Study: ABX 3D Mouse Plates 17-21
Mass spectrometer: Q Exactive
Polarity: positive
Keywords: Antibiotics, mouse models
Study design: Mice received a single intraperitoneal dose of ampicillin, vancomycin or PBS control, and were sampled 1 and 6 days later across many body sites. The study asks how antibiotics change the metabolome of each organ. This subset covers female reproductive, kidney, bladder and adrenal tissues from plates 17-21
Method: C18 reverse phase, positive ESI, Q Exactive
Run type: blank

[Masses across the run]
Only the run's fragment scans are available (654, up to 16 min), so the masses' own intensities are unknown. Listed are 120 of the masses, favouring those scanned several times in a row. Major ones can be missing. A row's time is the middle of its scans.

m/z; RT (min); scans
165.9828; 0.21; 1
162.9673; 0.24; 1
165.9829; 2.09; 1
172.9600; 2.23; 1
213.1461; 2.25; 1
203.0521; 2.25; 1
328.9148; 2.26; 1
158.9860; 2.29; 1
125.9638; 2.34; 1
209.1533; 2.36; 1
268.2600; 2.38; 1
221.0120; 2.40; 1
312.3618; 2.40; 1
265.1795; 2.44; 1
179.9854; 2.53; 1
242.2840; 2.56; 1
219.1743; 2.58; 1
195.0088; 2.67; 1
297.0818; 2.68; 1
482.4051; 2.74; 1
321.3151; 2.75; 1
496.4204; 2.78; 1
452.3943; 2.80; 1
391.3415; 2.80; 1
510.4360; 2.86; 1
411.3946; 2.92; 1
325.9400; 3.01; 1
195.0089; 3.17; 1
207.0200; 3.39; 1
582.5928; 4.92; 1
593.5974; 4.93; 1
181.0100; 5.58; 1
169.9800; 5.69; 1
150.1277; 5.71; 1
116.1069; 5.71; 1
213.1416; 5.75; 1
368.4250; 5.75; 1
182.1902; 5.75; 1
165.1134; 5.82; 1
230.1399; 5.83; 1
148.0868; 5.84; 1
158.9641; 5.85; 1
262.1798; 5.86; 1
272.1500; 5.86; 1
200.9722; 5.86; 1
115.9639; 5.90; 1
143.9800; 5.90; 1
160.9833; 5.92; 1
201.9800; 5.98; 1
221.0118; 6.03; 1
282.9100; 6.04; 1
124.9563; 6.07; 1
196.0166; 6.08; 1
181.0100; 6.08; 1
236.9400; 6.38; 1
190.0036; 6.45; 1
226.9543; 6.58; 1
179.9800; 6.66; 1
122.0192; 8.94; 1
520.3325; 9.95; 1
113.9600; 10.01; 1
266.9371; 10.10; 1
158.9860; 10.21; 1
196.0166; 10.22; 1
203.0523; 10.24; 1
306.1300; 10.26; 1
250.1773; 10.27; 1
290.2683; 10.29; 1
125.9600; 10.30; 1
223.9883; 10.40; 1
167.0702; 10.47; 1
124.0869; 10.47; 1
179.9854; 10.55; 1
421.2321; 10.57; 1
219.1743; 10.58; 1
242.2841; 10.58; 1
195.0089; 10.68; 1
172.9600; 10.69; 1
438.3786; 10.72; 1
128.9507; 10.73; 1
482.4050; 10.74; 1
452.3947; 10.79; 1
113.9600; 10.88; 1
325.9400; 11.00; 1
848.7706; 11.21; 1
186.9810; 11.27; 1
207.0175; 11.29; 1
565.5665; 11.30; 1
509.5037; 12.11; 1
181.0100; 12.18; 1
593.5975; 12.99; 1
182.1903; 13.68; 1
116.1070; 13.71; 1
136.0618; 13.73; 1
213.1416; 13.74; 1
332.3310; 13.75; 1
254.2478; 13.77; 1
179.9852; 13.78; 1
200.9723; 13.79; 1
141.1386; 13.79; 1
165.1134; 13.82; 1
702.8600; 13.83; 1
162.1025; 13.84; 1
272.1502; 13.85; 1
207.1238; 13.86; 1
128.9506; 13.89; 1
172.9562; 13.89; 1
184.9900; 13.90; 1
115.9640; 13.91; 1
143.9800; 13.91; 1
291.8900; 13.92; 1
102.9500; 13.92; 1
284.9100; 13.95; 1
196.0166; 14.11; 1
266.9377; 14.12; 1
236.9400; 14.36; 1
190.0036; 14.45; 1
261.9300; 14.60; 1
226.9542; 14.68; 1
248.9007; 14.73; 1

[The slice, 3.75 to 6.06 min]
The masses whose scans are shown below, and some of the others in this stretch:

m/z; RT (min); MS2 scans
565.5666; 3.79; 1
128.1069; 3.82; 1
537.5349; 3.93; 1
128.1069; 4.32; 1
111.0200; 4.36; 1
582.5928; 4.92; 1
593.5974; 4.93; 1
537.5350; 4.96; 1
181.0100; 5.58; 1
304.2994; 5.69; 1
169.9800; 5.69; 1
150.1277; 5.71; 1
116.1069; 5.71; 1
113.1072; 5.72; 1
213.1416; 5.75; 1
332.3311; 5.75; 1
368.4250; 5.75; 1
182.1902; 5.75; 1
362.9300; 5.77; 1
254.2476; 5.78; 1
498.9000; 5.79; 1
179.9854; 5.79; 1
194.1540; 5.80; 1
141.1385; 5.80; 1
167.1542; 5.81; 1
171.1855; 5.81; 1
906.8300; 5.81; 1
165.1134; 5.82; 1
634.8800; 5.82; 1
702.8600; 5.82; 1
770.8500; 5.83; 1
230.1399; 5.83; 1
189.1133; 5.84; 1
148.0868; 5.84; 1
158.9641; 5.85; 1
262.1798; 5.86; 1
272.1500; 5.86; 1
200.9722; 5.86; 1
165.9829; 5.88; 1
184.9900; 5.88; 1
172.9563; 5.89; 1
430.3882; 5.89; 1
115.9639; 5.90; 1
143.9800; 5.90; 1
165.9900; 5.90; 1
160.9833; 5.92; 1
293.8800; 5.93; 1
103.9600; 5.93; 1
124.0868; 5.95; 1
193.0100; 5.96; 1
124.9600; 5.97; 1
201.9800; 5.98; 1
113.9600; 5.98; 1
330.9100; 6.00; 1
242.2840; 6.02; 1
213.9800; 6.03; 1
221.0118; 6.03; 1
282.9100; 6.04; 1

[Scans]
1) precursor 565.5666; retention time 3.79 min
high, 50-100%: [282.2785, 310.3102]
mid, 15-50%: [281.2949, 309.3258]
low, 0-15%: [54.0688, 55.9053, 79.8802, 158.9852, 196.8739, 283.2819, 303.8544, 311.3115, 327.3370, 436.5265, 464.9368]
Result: C36H73N2O2+; most likely C36H72N2O2 as [M+H]+. No structure assigned.
Candidates for C36H72N2O2 [M+H]+, with the chance of each:
  N-[2-(hexadecanoylamino)ethyl]octadecanamide, CCCCCCCCCCCCCCCCCC(=O)NCCNC(=O)CCCCCCCCCCCCCCC: 0.53
  none of these: 0.47
Assigned peaks:
  327.3370: C20H43N2O+
  310.3102: C20H40NO+
  309.3258: C20H41N2+
  282.2785: C18H36NO+
  281.2949: C18H37N2+

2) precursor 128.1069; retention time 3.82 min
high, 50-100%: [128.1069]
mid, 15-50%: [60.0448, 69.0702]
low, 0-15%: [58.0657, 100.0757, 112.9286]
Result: Ion formula C7H14NO+; adduct and structure open.
Candidates for C7H13NO [M+H]+, with the chance of each:
  N-cyclopentylacetamide, CC(=O)NC1CCCC1: 0.09
  2,4,4-trimethyl-5,6-dihydro-1,3-oxazine, CC1=NC(C)(C)CCO1: 0.04
  none of these: 0.87
Assigned peaks:
  128.1069: precursor
  100.0757: C5H10NO+
  69.0702: C5H9+
  60.0448: C2H6NO+
  58.0657: C3H8N+

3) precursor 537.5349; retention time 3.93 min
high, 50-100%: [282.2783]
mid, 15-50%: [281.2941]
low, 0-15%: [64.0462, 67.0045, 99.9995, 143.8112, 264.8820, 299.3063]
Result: Tentatively N-[2-(hexadecanoylamino)ethyl]hexadecanamide, CCCCCCCCCCCCCCCC(=O)NCCNC(=O)CCCCCCCCCCCCCCC or a related isomer (C34H68N2O2, [M+H]+). Likely class: Fatty Acyls.
Candidates for C34H68N2O2 [M+H]+, with the chance of each:
  N-[2-(hexadecanoylamino)ethyl]hexadecanamide, CCCCCCCCCCCCCCCC(=O)NCCNC(=O)CCCCCCCCCCCCCCC: 0.42
  2-hexyl-N-[2-(2-hexyldecanoylamino)ethyl]decanamide, CCCCCCCCC(CCCCCC)C(=O)NCCNC(=O)C(CCCCCC)CCCCCCCC: 0.04
  none of these: 0.54
Assigned peaks:
  299.3063: C18H39N2O+
  282.2783: C18H36NO+
  281.2941: C18H37N2+

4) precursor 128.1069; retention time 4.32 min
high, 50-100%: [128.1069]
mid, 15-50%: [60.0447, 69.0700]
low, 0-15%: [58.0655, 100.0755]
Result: Ion formula C7H14NO+; adduct and structure open.
Candidates for C7H13NO [M+H]+, with the chance of each:
  N-cyclopentylacetamide, CC(=O)NC1CCCC1: 0.09
  2,4,4-trimethyl-5,6-dihydro-1,3-oxazine, CC1=NC(C)(C)CCO1: 0.04
  none of these: 0.87
Assigned peaks:
  128.1069: precursor
  100.0755: C5H10NO+
  69.0700: C5H9+
  60.0447: C2H6NO+
  58.0655: C3H8N+

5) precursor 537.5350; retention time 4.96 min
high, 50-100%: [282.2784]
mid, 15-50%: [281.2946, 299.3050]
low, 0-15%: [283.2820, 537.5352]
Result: C34H69N2O2+; most likely C34H68N2O2 as [M+H]+. No structure assigned. Likely class: Fatty Acyls.
Candidates for C34H68N2O2 [M+H]+, with the chance of each:
  N-[2-(hexadecanoylamino)ethyl]hexadecanamide, CCCCCCCCCCCCCCCC(=O)NCCNC(=O)CCCCCCCCCCCCCCC: 0.51
  none of these: 0.49
Assigned peaks:
  537.5352: precursor
  299.3050: C18H39N2O+
  282.2784: C18H36NO+
  281.2946: C18H37N2+

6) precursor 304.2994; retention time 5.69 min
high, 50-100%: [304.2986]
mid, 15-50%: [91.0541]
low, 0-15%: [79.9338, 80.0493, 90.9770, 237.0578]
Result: Ion formula C21H38N+; adduct and structure open. Likely class: Benzene and substituted derivatives.
Assigned peaks:
  304.2986: precursor
  91.0541: C7H7+
  80.0493: C5H6N+

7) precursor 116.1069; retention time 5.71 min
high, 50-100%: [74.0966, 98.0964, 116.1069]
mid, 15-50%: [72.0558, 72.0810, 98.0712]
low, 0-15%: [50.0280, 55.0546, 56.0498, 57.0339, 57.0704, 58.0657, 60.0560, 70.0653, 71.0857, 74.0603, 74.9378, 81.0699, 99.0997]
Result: Ion formula C6H14NO+; adduct and structure open.
Assigned peaks:
  116.1069: precursor
  98.0964: C6H12N+
  81.0699: C6H9+
  74.0966: C4H12N+
  72.0810: C4H10N+
  71.0857: C5H11+
  70.0653: C4H8N+
  56.0498: C3H6N+
  55.0546: C4H7+

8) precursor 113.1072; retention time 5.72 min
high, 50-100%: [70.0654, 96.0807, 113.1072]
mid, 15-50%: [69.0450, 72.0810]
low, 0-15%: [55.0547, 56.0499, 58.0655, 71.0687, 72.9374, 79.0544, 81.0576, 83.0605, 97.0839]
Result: C6H13N2+; most likely C6H12N2 as [M+H]+. No structure assigned.
Assigned peaks:
  113.1072: precursor
  96.0807: C6H10N+
  83.0605: C4H7N2+
  72.0810: C4H10N+
  70.0654: C4H8N+
  69.0450: C3H5N2+
  55.0547: C4H7+

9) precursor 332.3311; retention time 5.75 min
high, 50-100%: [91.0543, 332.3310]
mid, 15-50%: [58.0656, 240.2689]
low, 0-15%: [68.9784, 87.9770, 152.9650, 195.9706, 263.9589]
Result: Benzyl-dimethyl-tetradecylammonium, CCCCCCCCCCCCCC[N+](C)(C)Cc1ccccc1 or a close isomer (C23H42N, [M]+). Likely class: Benzene and substituted derivatives.
Candidates for C23H42N [M]+, with the chance of each:
  Benzyl-dimethyl-tetradecylammonium, CCCCCCCCCCCCCC[N+](C)(C)Cc1ccccc1: 0.49
  none of these: 0.51
Assigned peaks:
  332.3310: precursor
  240.2689: C16H34N+
  91.0543: C7H7+
  58.0656: C3H8N+

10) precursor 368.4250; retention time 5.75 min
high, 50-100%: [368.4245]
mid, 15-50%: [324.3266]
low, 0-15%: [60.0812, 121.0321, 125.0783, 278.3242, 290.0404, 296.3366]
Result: Ion formula probably C25H54N+.

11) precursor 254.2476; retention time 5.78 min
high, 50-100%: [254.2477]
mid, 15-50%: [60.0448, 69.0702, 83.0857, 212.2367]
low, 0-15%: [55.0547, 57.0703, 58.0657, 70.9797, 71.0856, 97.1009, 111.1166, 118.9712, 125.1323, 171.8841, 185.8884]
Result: Ion formula C16H32NO+; adduct and structure open.
Assigned peaks:
  254.2477: precursor
  212.2367: C14H30N+
  125.1323: C9H17+
  111.1166: C8H15+
  97.1009: C7H13+
  83.0857: C6H11+
  71.0856: C5H11+
  69.0702: C5H9+
  60.0448: C2H6NO+
  58.0657: C3H8N+
  57.0703: C4H9+
  55.0547: C4H7+

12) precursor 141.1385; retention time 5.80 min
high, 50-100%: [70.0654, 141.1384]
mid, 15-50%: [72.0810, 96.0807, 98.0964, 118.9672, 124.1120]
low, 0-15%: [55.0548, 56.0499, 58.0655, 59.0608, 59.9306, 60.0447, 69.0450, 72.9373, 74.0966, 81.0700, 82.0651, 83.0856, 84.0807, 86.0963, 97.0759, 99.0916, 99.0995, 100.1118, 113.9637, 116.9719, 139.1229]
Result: C8H17N2+; most likely C8H16N2 as [M+H]+. No structure assigned.
Assigned peaks:
  141.1384: precursor
  124.1120: C8H14N+
  100.1118: C6H14N+
  99.0916: C5H11N2+
  98.0964: C6H12N+
  97.0759: C5H9N2+
  96.0807: C6H10N+
  84.0807: C5H10N+
  83.0856: C6H11+
  81.0700: C6H9+
  74.0966: C4H12N+
  72.0810: C4H10N+
  70.0654: C4H8N+
  69.0450: C3H5N2+
  59.0608: C2H7N2+
  56.0499: C3H6N+
  55.0548: C4H7+

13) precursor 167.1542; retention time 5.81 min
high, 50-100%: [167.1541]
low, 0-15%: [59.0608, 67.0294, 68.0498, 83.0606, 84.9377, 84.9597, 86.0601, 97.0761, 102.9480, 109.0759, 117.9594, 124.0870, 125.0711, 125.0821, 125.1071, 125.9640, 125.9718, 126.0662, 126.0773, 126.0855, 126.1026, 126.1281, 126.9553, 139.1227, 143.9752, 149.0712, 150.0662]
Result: Ion formula probably C10H19N2+. Another ion of the same compound would help confirm this.

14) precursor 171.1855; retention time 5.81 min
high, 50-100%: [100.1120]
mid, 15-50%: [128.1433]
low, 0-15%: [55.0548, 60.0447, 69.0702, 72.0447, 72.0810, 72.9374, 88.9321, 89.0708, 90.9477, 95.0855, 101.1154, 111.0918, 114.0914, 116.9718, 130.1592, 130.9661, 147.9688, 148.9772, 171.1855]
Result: Ion formula C10H23N2+; adduct and structure open.
Assigned peaks:
  171.1855: precursor
  128.1433: C8H18N+
  100.1120: C6H14N+
  72.0810: C4H10N+
  69.0702: C5H9+

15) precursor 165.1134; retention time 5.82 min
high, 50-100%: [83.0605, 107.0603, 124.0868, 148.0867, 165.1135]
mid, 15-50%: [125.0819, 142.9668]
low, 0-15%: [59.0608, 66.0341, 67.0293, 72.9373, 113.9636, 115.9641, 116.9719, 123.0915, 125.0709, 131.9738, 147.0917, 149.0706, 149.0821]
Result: Ion formula C8H13N4+; adduct and structure open.
Assigned peaks:
  165.1135: precursor
  149.0821: C7H9N4+
  148.0867: C8H10N3+
  125.0819: C5H9N4+
  124.0868: C6H10N3+
  123.0915: C7H11N2+
  107.0603: C6H7N2+
  83.0605: C4H7N2+
  66.0341: C4H4N+
  59.0608: C2H7N2+

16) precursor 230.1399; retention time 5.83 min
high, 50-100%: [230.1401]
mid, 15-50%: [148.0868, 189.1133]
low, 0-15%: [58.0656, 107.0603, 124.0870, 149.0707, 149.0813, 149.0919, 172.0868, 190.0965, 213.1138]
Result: Ion formula C12H16N5+; adduct and structure open. Likely class: Diazines.
Assigned peaks:
  230.1401: precursor
  213.1138: C12H13N4+
  189.1133: C10H13N4+
  172.0868: C10H10N3+
  148.0868: C8H10N3+
  107.0603: C6H7N2+
  58.0656: C3H8N+

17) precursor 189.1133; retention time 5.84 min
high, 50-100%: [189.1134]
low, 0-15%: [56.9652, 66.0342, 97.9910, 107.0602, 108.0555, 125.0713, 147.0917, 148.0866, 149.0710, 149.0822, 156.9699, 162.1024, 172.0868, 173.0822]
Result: Ion formula C10H13N4+; adduct and structure open. May be an in-source fragment.
Assigned peaks:
  189.1134: precursor
  173.0822: C9H9N4+
  172.0868: C10H10N3+
  162.1024: C9H12N3+
  149.0822: C7H9N4+
  148.0866: C8H10N3+
  147.0917: C9H11N2+
  108.0555: C5H6N3+
  107.0602: C6H7N2+
  66.0342: C4H4N+

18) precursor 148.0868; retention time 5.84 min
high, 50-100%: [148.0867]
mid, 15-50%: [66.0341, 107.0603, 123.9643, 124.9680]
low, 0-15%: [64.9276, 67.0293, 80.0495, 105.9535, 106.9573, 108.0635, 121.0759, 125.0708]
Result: Ion formula C8H10N3+; adduct and structure open.
Assigned peaks:
  148.0867: precursor
  121.0759: C7H9N2+
  107.0603: C6H7N2+
  66.0341: C4H4N+

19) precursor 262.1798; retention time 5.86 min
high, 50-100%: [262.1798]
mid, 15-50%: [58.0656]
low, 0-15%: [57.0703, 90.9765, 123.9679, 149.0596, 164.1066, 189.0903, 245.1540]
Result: Ion formula C16H24NO2+; adduct and structure open.
Assigned peaks:
  262.1798: precursor
  245.1540: C16H21O2+
  189.0903: C12H13O2+
  164.1066: C10H14NO+
  149.0596: C9H9O2+
  58.0656: C3H8N+
  57.0703: C4H9+

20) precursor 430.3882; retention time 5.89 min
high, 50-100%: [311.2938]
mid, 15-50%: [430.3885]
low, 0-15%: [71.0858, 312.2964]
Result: Tentatively bis(2-hydroxyethyl)-methyl-(2-octadecanoyloxyethyl)azanium, CCCCCCCCCCCCCCCCCC(=O)OCC[N+](C)(CCO)CCO or a related isomer (C25H52NO4, [M]+).
Assigned peaks:
  430.3885: precursor
  311.2938: C20H39O2+

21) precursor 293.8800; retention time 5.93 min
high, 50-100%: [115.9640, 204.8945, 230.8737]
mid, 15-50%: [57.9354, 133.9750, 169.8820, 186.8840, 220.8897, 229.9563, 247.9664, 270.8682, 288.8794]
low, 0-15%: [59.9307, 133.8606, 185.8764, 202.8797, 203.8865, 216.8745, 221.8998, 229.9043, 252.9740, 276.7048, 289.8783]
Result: Reads as inorganic or metal-containing ion.

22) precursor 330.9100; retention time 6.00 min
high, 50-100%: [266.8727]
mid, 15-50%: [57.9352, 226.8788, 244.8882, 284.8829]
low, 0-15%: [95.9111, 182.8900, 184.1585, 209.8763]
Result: Reads as inorganic or metal-containing ion.

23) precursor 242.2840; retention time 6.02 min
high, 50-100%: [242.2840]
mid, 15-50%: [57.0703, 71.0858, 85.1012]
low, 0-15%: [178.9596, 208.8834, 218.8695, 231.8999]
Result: Ion formula C16H36N+; adduct and structure open. Likely class: Organonitrogen compounds.
Assigned peaks:
  242.2840: precursor
  85.1012: C6H13+
  71.0858: C5H11+
  57.0703: C4H9+

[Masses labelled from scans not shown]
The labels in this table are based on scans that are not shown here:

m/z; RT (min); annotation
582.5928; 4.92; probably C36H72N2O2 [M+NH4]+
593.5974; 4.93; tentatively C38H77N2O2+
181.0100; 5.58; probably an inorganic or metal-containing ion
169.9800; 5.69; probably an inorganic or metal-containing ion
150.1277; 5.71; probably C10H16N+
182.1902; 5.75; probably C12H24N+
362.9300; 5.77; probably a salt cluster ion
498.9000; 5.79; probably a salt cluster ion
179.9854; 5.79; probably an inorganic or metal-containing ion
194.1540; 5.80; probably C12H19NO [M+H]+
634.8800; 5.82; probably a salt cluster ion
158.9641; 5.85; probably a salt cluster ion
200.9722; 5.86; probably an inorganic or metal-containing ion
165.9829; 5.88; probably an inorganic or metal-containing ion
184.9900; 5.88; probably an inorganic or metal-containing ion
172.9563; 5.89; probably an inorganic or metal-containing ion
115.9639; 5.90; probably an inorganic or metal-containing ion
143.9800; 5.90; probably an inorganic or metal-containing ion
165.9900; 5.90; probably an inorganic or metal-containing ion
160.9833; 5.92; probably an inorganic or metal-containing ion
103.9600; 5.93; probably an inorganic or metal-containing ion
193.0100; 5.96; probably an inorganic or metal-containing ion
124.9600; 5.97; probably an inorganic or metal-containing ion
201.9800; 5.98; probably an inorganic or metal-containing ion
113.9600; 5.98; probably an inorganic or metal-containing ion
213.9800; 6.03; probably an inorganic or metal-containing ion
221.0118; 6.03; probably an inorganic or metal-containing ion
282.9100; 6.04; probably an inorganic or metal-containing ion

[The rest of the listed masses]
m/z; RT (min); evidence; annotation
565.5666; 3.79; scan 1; probably C36H72N2O2 [M+H]+
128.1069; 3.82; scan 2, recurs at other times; C7H14NO+ (perhaps background, or a peak's tail)
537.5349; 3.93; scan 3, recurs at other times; tentatively N-[2-(hexadecanoylamino)ethyl]hexadecanamide or an isomer, C34H68N2O2 [M+H]+, usually a lab contaminant (perhaps background, or a peak's tail)
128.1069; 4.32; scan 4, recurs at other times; C7H14NO+ (perhaps background, or a peak's tail)
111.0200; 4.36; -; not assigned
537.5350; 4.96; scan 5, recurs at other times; probably C34H68N2O2 [M+H]+ (perhaps background, or a peak's tail)
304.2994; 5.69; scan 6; C21H38N+
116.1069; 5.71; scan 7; C6H14NO+
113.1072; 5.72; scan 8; probably C6H12N2 [M+H]+
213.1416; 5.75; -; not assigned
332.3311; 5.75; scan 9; Benzyl-dimethyl-tetradecylammonium or an isomer, C23H42N [M]+, usually a lab contaminant
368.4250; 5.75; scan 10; tentatively C25H54N+
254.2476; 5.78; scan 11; C16H32NO+
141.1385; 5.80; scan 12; probably C8H16N2 [M+H]+
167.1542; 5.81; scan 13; tentatively C10H19N2+
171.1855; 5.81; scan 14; C10H23N2+
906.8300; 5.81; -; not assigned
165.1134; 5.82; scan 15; C8H13N4+
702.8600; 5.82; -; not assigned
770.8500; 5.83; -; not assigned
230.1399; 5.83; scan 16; C12H16N5+
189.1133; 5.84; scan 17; C10H13N4+
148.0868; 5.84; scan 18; C8H10N3+
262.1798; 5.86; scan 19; C16H24NO2+
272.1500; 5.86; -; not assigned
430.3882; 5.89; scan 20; tentatively bis(2-hydroxyethyl)-methyl-(2-octadecanoyloxyethyl)azanium or an isomer, C25H52NO4 [M]+, usually a lab contaminant
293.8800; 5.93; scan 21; probably an inorganic or metal-containing ion
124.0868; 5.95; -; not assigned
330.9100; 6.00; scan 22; probably an inorganic or metal-containing ion
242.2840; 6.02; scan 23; C16H36N+